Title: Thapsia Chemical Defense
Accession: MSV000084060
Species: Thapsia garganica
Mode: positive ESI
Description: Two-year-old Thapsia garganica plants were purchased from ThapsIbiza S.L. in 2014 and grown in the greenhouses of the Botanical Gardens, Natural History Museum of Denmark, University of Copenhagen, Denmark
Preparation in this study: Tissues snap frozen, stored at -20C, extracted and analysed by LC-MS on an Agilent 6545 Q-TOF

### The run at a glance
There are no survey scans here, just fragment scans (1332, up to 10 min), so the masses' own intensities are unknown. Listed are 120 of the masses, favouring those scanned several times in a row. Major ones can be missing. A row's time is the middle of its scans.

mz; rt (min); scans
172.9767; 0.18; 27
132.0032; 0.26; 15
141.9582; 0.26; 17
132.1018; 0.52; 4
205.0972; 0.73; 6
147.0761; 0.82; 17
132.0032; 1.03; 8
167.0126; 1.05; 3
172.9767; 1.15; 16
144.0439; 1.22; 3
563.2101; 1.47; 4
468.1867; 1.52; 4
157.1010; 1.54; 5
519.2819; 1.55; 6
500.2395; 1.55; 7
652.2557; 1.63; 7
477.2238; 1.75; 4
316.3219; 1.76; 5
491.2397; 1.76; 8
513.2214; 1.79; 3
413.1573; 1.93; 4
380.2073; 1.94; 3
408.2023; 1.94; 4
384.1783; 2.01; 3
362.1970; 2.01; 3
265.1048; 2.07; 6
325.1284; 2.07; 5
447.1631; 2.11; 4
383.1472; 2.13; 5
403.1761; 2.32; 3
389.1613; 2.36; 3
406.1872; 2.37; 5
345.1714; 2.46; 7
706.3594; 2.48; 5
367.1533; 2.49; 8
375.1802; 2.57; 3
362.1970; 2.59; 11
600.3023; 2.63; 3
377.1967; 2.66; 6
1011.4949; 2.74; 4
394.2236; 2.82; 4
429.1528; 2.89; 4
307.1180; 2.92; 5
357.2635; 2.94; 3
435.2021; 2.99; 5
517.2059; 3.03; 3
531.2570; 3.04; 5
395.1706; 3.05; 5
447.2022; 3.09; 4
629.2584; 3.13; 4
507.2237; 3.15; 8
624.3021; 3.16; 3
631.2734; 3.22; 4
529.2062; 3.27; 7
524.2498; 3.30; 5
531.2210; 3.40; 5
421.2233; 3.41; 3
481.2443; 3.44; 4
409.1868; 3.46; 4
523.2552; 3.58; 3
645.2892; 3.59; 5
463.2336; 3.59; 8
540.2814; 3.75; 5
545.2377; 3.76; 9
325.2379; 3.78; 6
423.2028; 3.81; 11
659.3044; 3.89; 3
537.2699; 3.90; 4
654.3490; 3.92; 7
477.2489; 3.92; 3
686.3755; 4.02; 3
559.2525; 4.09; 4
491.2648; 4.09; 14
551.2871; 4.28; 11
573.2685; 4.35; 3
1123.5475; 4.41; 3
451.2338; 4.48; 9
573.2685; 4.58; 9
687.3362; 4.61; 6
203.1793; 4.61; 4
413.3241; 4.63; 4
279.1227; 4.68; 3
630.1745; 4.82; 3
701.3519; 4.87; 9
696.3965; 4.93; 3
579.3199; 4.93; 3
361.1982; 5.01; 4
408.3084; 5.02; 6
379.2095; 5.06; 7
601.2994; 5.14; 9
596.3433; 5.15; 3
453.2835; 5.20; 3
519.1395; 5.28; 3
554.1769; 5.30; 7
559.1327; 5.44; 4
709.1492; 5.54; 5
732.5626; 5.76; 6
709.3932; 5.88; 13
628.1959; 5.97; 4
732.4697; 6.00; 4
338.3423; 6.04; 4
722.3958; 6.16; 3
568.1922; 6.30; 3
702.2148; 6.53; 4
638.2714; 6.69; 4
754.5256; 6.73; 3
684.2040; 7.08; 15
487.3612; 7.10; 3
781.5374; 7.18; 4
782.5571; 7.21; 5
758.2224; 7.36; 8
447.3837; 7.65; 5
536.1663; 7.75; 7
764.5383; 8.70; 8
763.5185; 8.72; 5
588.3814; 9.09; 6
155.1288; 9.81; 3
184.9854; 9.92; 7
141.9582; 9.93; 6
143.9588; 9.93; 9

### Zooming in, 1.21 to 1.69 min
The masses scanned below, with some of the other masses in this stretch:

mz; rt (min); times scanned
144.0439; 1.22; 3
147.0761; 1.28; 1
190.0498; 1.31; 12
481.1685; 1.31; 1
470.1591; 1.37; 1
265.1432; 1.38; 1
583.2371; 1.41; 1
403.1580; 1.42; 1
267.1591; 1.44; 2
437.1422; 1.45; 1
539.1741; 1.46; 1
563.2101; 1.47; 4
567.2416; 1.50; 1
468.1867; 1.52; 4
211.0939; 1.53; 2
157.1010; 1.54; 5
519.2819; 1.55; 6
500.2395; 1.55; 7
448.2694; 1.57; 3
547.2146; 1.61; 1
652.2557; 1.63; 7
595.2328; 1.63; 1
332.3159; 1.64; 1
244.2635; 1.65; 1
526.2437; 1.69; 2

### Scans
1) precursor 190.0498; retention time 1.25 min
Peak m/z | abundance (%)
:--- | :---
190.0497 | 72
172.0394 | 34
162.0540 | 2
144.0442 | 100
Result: [M+H]+ of C10H7NO3, probably Kynurenic acid, O=C(O)c1cc(=O)c2ccccc2[nH]1.
Structure candidates for C10H7NO3 [M+H]+, most likely first:
- Kynurenic acid, O=C(O)c1cc(=O)c2ccccc2[nH]1 (78%)
- 8-hydroxy-2-quinolinecarboxylic acid, O=C(O)c1ccc2cccc(O)c2n1 (4%)
- something else (18%)
Fragment ions:
- 144.0442 C9H6NO+ (CH2O2 lost)
- 172.0394 C10H6NO2+ (H2O lost)
- 190.0497 C10H8NO3+ (precursor)

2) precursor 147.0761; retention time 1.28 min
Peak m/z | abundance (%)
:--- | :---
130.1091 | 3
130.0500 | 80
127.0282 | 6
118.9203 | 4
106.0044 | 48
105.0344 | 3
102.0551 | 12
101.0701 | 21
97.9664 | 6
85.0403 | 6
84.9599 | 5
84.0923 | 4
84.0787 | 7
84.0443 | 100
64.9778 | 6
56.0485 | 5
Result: Likely formula C5H10N2O3 ([M+H]+, ion C5H11N2O3+). A better scan would help confirm this.
Structure candidates for C5H10N2O3 [M+H]+, most likely first:
- Glutamine, NC(=O)CCC(N)C(=O)O (24%)
- [(1R)-1,4-diamino-4-oxobutyl] formate, NC(=O)CCC(N)OC=O (3%)
- something else (73%)
Fragment ions:
- 56.0485 C3H6N+ (C2H5NO3 lost)
- 84.0443 C4H6NO+ (CH5NO2 lost)
- 85.0403 C3H5N2O+ (C2H6O2 lost)
- 101.0701 C4H9N2O+ (CH2O2 lost)
- 102.0551 C4H8NO2+ (CH3NO lost)
- 130.0500 C5H8NO3+ (NH3 lost)

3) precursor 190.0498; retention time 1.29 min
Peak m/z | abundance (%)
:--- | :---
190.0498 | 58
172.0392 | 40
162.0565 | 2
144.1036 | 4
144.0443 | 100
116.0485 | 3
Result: [M+H]+ of C10H7NO3, probably Kynurenic acid, O=C(O)c1cc(=O)c2ccccc2[nH]1.
Structure candidates for C10H7NO3 [M+H]+, most likely first:
- Kynurenic acid, O=C(O)c1cc(=O)c2ccccc2[nH]1 (78%)
- 8-hydroxy-2-quinolinecarboxylic acid, O=C(O)c1ccc2cccc(O)c2n1 (4%)
- something else (18%)
Fragment ions:
- 144.0443 C9H6NO+ (CH2O2 lost)
- 172.0392 C10H6NO2+ (H2O lost)
- 190.0498 C10H8NO3+ (precursor)

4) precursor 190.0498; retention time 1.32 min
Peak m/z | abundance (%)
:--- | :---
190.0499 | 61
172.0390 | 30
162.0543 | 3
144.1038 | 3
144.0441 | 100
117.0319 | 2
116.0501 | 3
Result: [M+H]+ of C10H7NO3, probably Kynurenic acid, O=C(O)c1cc(=O)c2ccccc2[nH]1.
Structure candidates for C10H7NO3 [M+H]+, most likely first:
- Kynurenic acid, O=C(O)c1cc(=O)c2ccccc2[nH]1 (78%)
- 8-hydroxy-2-quinolinecarboxylic acid, O=C(O)c1ccc2cccc(O)c2n1 (4%)
- something else (18%)
Fragment ions:
- 144.0441 C9H6NO+ (CH2O2 lost)
- 172.0390 C10H6NO2+ (H2O lost)
- 190.0499 C10H8NO3+ (precursor)

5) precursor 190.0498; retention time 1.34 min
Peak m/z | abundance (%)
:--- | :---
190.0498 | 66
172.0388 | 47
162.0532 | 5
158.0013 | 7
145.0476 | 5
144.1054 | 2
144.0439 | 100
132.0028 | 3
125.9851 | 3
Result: [M+H]+ of C10H7NO3, probably Kynurenic acid, O=C(O)c1cc(=O)c2ccccc2[nH]1.
Structure candidates for C10H7NO3 [M+H]+, most likely first:
- Kynurenic acid, O=C(O)c1cc(=O)c2ccccc2[nH]1 (78%)
- 8-hydroxy-2-quinolinecarboxylic acid, O=C(O)c1ccc2cccc(O)c2n1 (4%)
- something else (18%)
Fragment ions:
- 144.0439 C9H6NO+ (CH2O2 lost)
- 172.0388 C10H6NO2+ (H2O lost)
- 190.0498 C10H8NO3+ (precursor)

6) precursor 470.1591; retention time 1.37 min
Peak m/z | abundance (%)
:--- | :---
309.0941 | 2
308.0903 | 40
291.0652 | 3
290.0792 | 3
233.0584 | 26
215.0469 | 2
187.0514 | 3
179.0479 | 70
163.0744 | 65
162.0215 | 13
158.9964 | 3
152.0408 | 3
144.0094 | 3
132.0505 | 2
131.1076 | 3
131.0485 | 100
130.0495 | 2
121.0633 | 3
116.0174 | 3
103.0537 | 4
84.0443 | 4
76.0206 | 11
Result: Likely formula C20H27N3O8S ([M+H]+, ion C20H28N3O8S+). Likely class: Carboxylic acids and derivatives.
Structure candidates for C20H27N3O8S [M+H]+, most likely first:
- COc1cc(C=CCSCC(NC(=O)CCC(N)C(=O)O)C(=O)NCC(=O)O)ccc1O (23%)
- COc1cc(C=CCNC(CCC(=O)NC(CS)C(=O)NCC(=O)O)C(=O)O)ccc1O (in silico) (5%)
- something else (72%)
Fragment ions:
- 76.0206 C2H6NS+
- 84.0443 C4H6NO+
- 131.0485 C9H7O+
- 162.0215 C5H8NO3S+
- 163.0744 C10H11O2+

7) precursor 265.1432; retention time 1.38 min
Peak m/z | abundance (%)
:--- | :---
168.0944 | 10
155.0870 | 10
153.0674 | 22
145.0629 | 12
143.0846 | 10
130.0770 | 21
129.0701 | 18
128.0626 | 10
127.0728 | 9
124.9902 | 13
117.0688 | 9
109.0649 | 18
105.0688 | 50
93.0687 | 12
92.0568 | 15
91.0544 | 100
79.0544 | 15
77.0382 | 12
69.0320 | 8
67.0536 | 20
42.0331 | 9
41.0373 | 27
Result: Likely formula C15H20O4 ([M+H]+, ion C15H21O4+).
Structure candidates for C15H20O4 [M+H]+, most likely first:
- C=C1C(=O)OCC1CC=C(C)CC1CC(C)C(=O)O1 (34%)
- Illudin S, CC1=C2C(=CC(C)(CO)C2O)C(=O)C(C)(O)C12CC2 (5%)
- something else (61%)
Fragment ions:
- 67.0536 C5H7+ (C10H14O4 lost)
- 77.0382 C6H5+ (C9H16O4 lost)
- 79.0544 C6H7+ (C9H14O4 lost)
- 91.0544 C7H7+ (C8H14O4 lost)
- 93.0687 C7H9+ (C8H12O4 lost)
- 105.0688 C8H9+ (C7H12O4 lost)
- 109.0649 C7H9O+ (C8H12O3 lost)
- 117.0688 C9H9+ (C6H12O4 lost)
- 128.0626 C10H8+•
- 129.0701 C10H9+ (C5H12O4 lost)
- 130.0770 C10H10+•
- 143.0846 C11H11+ (C4H10O4 lost)

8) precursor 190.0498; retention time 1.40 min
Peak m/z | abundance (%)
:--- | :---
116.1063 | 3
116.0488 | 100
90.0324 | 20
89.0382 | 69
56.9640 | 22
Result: [M+H]+ of C10H7NO3, probably Kynurenic acid, O=C(O)c1cc(=O)c2ccccc2[nH]1. Likely class: Quinolines and derivatives.
Structure candidates for C10H7NO3 [M+H]+, most likely first:
- Kynurenic acid, O=C(O)c1cc(=O)c2ccccc2[nH]1 (84%)
- something else (16%)
Fragment ions:
- 89.0382 C7H5+ (C3H3NO3 lost)
- 116.0488 C8H6N+ (C2H2O3 lost)

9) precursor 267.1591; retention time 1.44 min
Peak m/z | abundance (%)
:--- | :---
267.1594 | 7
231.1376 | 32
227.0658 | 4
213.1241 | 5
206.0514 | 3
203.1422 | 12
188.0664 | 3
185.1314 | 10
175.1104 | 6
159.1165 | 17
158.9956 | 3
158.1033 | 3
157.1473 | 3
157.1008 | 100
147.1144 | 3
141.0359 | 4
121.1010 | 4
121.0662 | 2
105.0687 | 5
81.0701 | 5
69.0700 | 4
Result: Likely formula C15H22O4 ([M+H]+, ion C15H23O4+).
Fragment ions:
- 69.0700 C5H9+ (C10H14O4 lost)
- 81.0701 C6H9+ (C9H14O4 lost)
- 105.0687 C8H9+ (C7H14O4 lost)
- 121.1010 C9H13+ (C6H10O4 lost)
- 157.1008 C12H13+
- 159.1165 C12H15+ (C3H8O4 lost)
- 175.1104 C12H15O+ (C3H8O3 lost)
- 185.1314 C14H17+
- 203.1422 C14H19O+ (CH2O2 + H2O lost)
- 231.1376 C15H19O2+ (2 H2O lost)
- 267.1594 C15H23O4+ (precursor)

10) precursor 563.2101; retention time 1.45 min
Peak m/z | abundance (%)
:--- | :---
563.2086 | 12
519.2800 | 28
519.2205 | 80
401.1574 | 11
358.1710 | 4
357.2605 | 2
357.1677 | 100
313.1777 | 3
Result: Tentative composition C26H36NaO12+. A better scan would help confirm this.
Fragment ions:
- 519.2205 C25H36NaO10+ (CO2 lost)
- 563.2086 C26H36NaO12+ (precursor)

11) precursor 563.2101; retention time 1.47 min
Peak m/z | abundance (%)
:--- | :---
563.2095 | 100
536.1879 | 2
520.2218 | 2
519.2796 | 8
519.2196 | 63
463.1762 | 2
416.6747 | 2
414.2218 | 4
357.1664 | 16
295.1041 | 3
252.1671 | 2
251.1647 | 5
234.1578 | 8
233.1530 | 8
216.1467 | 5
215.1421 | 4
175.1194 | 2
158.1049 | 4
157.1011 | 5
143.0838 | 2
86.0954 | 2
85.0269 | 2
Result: Tentative composition C26H36NaO12+. A better scan would help confirm this.
Fragment ions:
- 157.1011 C12H13+
- 215.1421 C15H19O+
- 233.1530 C15H21O2+
- 251.1647 C15H23O3+
- 357.1664 C19H26NaO5+
- 519.2196 C25H36NaO10+ (CO2 lost)
- 563.2095 C26H36NaO12+ (precursor)

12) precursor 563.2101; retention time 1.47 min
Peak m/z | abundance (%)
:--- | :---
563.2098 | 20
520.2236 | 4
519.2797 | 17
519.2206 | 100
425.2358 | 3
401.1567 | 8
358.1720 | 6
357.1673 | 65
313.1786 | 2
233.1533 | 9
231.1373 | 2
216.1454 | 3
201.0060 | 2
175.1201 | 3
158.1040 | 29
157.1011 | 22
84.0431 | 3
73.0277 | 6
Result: Tentative composition C26H36NaO12+. A better scan would help confirm this.
Fragment ions:
- 73.0277 C3H5O2+
- 157.1011 C12H13+
- 233.1533 C15H21O2+
- 401.1567 C20H26NaO7+ (C6H10O5 lost)
- 519.2206 C25H36NaO10+ (CO2 lost)
- 563.2098 C26H36NaO12+ (precursor)

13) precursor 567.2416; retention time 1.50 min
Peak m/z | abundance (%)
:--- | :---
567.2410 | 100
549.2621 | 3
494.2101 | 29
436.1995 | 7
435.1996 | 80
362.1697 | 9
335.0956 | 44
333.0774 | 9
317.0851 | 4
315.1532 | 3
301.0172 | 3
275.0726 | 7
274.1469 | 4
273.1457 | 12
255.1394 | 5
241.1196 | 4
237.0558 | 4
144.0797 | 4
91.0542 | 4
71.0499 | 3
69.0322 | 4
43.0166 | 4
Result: Likely formula C26H40O12 ([M+Na]+, ion C26H40NaO12+).
Fragment ions:
- 91.0542 C7H7+
- 241.1196 C14H18NaO2+
- 273.1457 C15H22NaO3+
- 275.0726 C9H16NaO8+
- 333.0774 C11H18NaO10+
- 494.2101 C23H35NaO10+•
- 567.2410 C26H40NaO12+ (precursor)

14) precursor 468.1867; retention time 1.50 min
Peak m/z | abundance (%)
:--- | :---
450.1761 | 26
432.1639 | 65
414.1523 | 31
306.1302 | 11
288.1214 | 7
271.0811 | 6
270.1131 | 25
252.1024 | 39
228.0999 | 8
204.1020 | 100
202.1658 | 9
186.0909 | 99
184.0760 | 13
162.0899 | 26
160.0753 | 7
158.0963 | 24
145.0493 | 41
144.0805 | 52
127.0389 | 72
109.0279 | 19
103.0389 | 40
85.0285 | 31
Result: Composition C22H30NO10+; not identified further.
Fragment ions:
- 85.0285 C4H5O2+
- 103.0389 C4H7O3+
- 109.0279 C6H5O2+
- 127.0389 C6H7O3+
- 144.0805 C10H10N+
- 145.0493 C6H9O4+
- 158.0963 C11H12N+
- 160.0753 C10H10NO+
- 184.0760 C12H10NO+
- 186.0909 C12H12NO+
- 204.1020 C12H14NO2+
- 252.1024 C16H14NO2+
- 270.1131 C16H16NO3+ (C6H14O7 lost)
- 271.0811 C12H15O7+ (C10H15NO3 lost)
- 288.1214 C16H18NO4+ (C6H12O6 lost)
- 414.1523 C22H24NO7+ (3 H2O lost)
- 432.1639 C22H26NO8+ (2 H2O lost)
- 450.1761 C22H28NO9+ (H2O lost)

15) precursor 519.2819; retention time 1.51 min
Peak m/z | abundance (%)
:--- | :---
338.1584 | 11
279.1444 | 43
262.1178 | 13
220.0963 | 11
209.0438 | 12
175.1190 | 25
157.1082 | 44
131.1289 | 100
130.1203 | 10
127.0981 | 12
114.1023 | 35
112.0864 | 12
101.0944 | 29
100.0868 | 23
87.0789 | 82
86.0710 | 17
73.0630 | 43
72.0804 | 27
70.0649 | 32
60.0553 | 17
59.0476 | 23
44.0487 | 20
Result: Fragments with one fitting formula: 131.1289 C5H15N4+, 114.1023 C5H12N3+, 112.0864 C5H10N3+, 86.0710 C3H8N3+, 72.0804 C4H10N+, 70.0649 C4H8N+, 44.0487 C2H6N+. Often a marker: 70.0649 (proline immonium); isomers are possible. No confident formula. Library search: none.

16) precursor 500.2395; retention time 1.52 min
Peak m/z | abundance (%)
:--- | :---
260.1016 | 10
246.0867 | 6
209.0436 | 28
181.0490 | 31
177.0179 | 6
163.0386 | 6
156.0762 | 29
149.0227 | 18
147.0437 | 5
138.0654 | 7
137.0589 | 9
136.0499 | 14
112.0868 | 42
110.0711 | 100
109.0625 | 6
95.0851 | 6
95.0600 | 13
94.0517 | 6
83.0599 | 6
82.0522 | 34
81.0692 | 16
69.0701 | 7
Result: Composition C26H34N3O7+; not identified further. Likely class: Carboxylic acids and derivatives.
Fragment ions:
- 69.0701 C5H9+
- 81.0692 C6H9+
- 83.0599 C4H7N2+
- 95.0600 C5H7N2+
- 95.0851 C7H11+
- 110.0711 C5H8N3+
- 112.0868 C5H10N3+
- 136.0499 C6H6N3O+
- 137.0589 C8H9O2+
- 138.0654 C6H8N3O+
- 147.0437 C9H7O2+
- 149.0227 C8H5O3+
- 156.0762 C6H10N3O2+
- 163.0386 C9H7O3+
- 177.0179 C9H5O4+
- 181.0490 C9H9O4+
- 209.0436 C10H9O5+
- 246.0867 C12H12N3O3+
- 260.1016 C13H14N3O3+

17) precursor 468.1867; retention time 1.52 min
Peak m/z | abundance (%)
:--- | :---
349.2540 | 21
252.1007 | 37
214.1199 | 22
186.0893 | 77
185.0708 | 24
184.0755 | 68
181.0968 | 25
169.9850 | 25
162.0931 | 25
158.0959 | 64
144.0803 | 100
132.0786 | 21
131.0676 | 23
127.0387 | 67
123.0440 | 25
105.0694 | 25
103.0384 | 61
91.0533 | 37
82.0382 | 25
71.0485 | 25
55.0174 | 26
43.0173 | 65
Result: Precursor loses C12H20O10 to 144.0803. Fragments with one fitting formula: 158.0959 C11H12N+, 144.0803 C10H10N+, 127.0387 C6H7O3+, 123.0440 C7H7O2+, 105.0694 C8H9+, 103.0384 C4H7O3+, 91.0533 C7H7+, 55.0174 C3H3O+, 43.0173 C2H3O+. Often a marker: 91.0533 (benzyl or tropylium); isomers are possible. No confident formula. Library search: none.

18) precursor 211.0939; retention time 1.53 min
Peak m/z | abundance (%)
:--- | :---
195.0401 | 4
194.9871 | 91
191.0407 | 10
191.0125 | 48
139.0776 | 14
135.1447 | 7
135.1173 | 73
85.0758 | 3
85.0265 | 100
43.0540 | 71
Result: Tentative composition C9H16NaO4+. Much of the strong signal is not assigned to this ion.

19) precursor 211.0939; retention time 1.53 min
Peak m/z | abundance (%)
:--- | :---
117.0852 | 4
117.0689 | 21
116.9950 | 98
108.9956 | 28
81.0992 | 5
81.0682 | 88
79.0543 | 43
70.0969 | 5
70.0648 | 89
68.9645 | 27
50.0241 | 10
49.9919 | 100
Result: Fragments with one fitting formula: 117.0689 C9H9+, 70.0648 C4H8N+. Often a marker: 70.0648 (proline immonium); isomers are possible. No confident formula. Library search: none.

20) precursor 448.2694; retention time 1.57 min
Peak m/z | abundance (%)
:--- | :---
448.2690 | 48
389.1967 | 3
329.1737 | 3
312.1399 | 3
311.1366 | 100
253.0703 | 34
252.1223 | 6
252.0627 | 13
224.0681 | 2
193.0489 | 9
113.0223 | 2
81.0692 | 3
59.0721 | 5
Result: Tentative composition C25H38NO6+.
Fragment ions:
- 193.0489 C10H9O4+
- 252.0627 C12H12O6+•
- 252.1223 C13H18NO4+ (C12H20O2 lost)
- 253.0703 C12H13O6+ (C13H25N lost)
- 311.1366 C15H21NO6+•
- 448.2690 C25H38NO6+ (precursor)

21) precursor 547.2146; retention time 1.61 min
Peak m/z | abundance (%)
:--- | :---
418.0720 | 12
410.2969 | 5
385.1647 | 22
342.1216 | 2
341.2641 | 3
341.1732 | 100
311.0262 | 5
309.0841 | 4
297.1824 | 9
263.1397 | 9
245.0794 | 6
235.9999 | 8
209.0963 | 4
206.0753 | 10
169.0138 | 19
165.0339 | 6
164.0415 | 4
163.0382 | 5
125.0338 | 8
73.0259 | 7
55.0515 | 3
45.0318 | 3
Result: Tentative composition C26H36NaO11+.
Fragment ions:
- 163.0382 C9H7O3+
- 245.0794 C14H13O4+
- 263.1397 C17H20NaO+
- 297.1824 C18H26NaO2+
- 385.1647 C22H25O6+

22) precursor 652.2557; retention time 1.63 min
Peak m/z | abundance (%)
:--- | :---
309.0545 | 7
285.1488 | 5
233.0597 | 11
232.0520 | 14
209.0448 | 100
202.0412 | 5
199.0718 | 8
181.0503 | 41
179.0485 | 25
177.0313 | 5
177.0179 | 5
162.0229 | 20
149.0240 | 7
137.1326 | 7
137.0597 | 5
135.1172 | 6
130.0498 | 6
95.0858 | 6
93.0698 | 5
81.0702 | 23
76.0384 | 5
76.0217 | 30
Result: Tentative composition C30H42N3O11S+. Likely class: Carboxylic acids and derivatives.
Fragment ions:
- 76.0217 C2H6NS+
- 76.0384 C2H6NO2+
- 81.0702 C6H9+
- 93.0698 C7H9+
- 95.0858 C7H11+
- 130.0498 C5H8NO3+
- 135.1172 C10H15+
- 137.0597 C8H9O2+
- 137.1326 C10H17+
- 177.0179 C9H5O4+
- 199.0718 C8H11N2O4+
- 209.0448 C10H9O5+
- 285.1488 C18H21O3+

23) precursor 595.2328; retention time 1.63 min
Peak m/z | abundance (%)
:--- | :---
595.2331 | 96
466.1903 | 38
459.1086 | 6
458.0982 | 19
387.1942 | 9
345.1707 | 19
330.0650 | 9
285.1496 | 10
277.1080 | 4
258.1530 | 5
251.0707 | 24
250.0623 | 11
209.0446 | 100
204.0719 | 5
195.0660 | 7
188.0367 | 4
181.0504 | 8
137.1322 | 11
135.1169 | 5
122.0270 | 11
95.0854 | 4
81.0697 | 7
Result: Precursor loses C5H7NO3 to 466.1903. Fragments with one fitting formula: 137.1322 C10H17+, 81.0697 C6H9+. No confident formula. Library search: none.

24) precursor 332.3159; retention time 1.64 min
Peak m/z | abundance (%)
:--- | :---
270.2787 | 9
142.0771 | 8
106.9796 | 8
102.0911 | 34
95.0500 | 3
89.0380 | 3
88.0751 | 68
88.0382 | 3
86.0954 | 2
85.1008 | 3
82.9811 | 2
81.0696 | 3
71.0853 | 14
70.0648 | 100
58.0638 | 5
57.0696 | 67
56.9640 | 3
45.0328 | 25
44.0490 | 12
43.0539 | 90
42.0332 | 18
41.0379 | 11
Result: Composition C19H42NO3+; not identified further. Likely class: Organonitrogen compounds.
Fragment ions:
- 41.0379 C3H5+
- 42.0332 C2H4N+
- 43.0539 C3H7+
- 44.0490 C2H6N+
- 45.0328 C2H5O+
- 57.0696 C4H9+
- 70.0648 C4H8N+
- 71.0853 C5H11+
- 88.0751 C4H10NO+
- 102.0911 C5H12NO+
- 270.2787 C17H36NO+ (C2H6O2 lost)

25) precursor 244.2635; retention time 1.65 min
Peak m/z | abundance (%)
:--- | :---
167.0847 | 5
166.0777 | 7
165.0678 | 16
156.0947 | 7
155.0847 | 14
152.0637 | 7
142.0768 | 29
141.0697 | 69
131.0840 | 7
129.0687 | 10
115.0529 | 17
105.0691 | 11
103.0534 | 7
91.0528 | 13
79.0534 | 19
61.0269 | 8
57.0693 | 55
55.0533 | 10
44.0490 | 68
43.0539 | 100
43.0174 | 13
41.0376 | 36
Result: Likely formula C15H33NO ([M+H]+, ion C15H34NO+).
Fragment ions:
- 41.0376 C3H5+
- 43.0174 C2H3O+
- 43.0539 C3H7+
- 44.0490 C2H6N+
- 55.0533 C4H7+
- 57.0693 C4H9+ (C11H25NO lost)

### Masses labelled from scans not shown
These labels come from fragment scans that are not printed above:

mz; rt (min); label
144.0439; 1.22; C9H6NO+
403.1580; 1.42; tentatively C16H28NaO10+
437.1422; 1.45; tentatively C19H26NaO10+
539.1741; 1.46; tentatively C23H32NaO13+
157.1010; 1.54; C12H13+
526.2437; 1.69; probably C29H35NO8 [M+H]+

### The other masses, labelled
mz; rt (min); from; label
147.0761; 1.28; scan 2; probably C5H10N2O3 [M+H]+
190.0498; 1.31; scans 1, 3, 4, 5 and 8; likely Kynurenic acid, C10H7NO3 [M+H]+
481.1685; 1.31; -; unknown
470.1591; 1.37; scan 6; probably C20H27N3O8S [M+H]+
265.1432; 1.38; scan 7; probably C15H20O4 [M+H]+
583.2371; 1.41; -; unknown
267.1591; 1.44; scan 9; probably C15H22O4 [M+H]+
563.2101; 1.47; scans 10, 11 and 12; tentatively C26H36NaO12+
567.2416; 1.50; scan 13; probably C26H40O12 [M+Na]+
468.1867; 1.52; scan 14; C22H30NO10+
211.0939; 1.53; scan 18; tentatively C9H16NaO4+ (the spectrum may be mixed)
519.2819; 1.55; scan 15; unknown
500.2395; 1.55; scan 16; C26H34N3O7+
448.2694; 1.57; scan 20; tentatively C25H38NO6+
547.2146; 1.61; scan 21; tentatively C26H36NaO11+
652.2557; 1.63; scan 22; tentatively C30H42N3O11S+
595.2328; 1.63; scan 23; unknown
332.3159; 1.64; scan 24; C19H42NO3+
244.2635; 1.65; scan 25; probably C15H33NO [M+H]+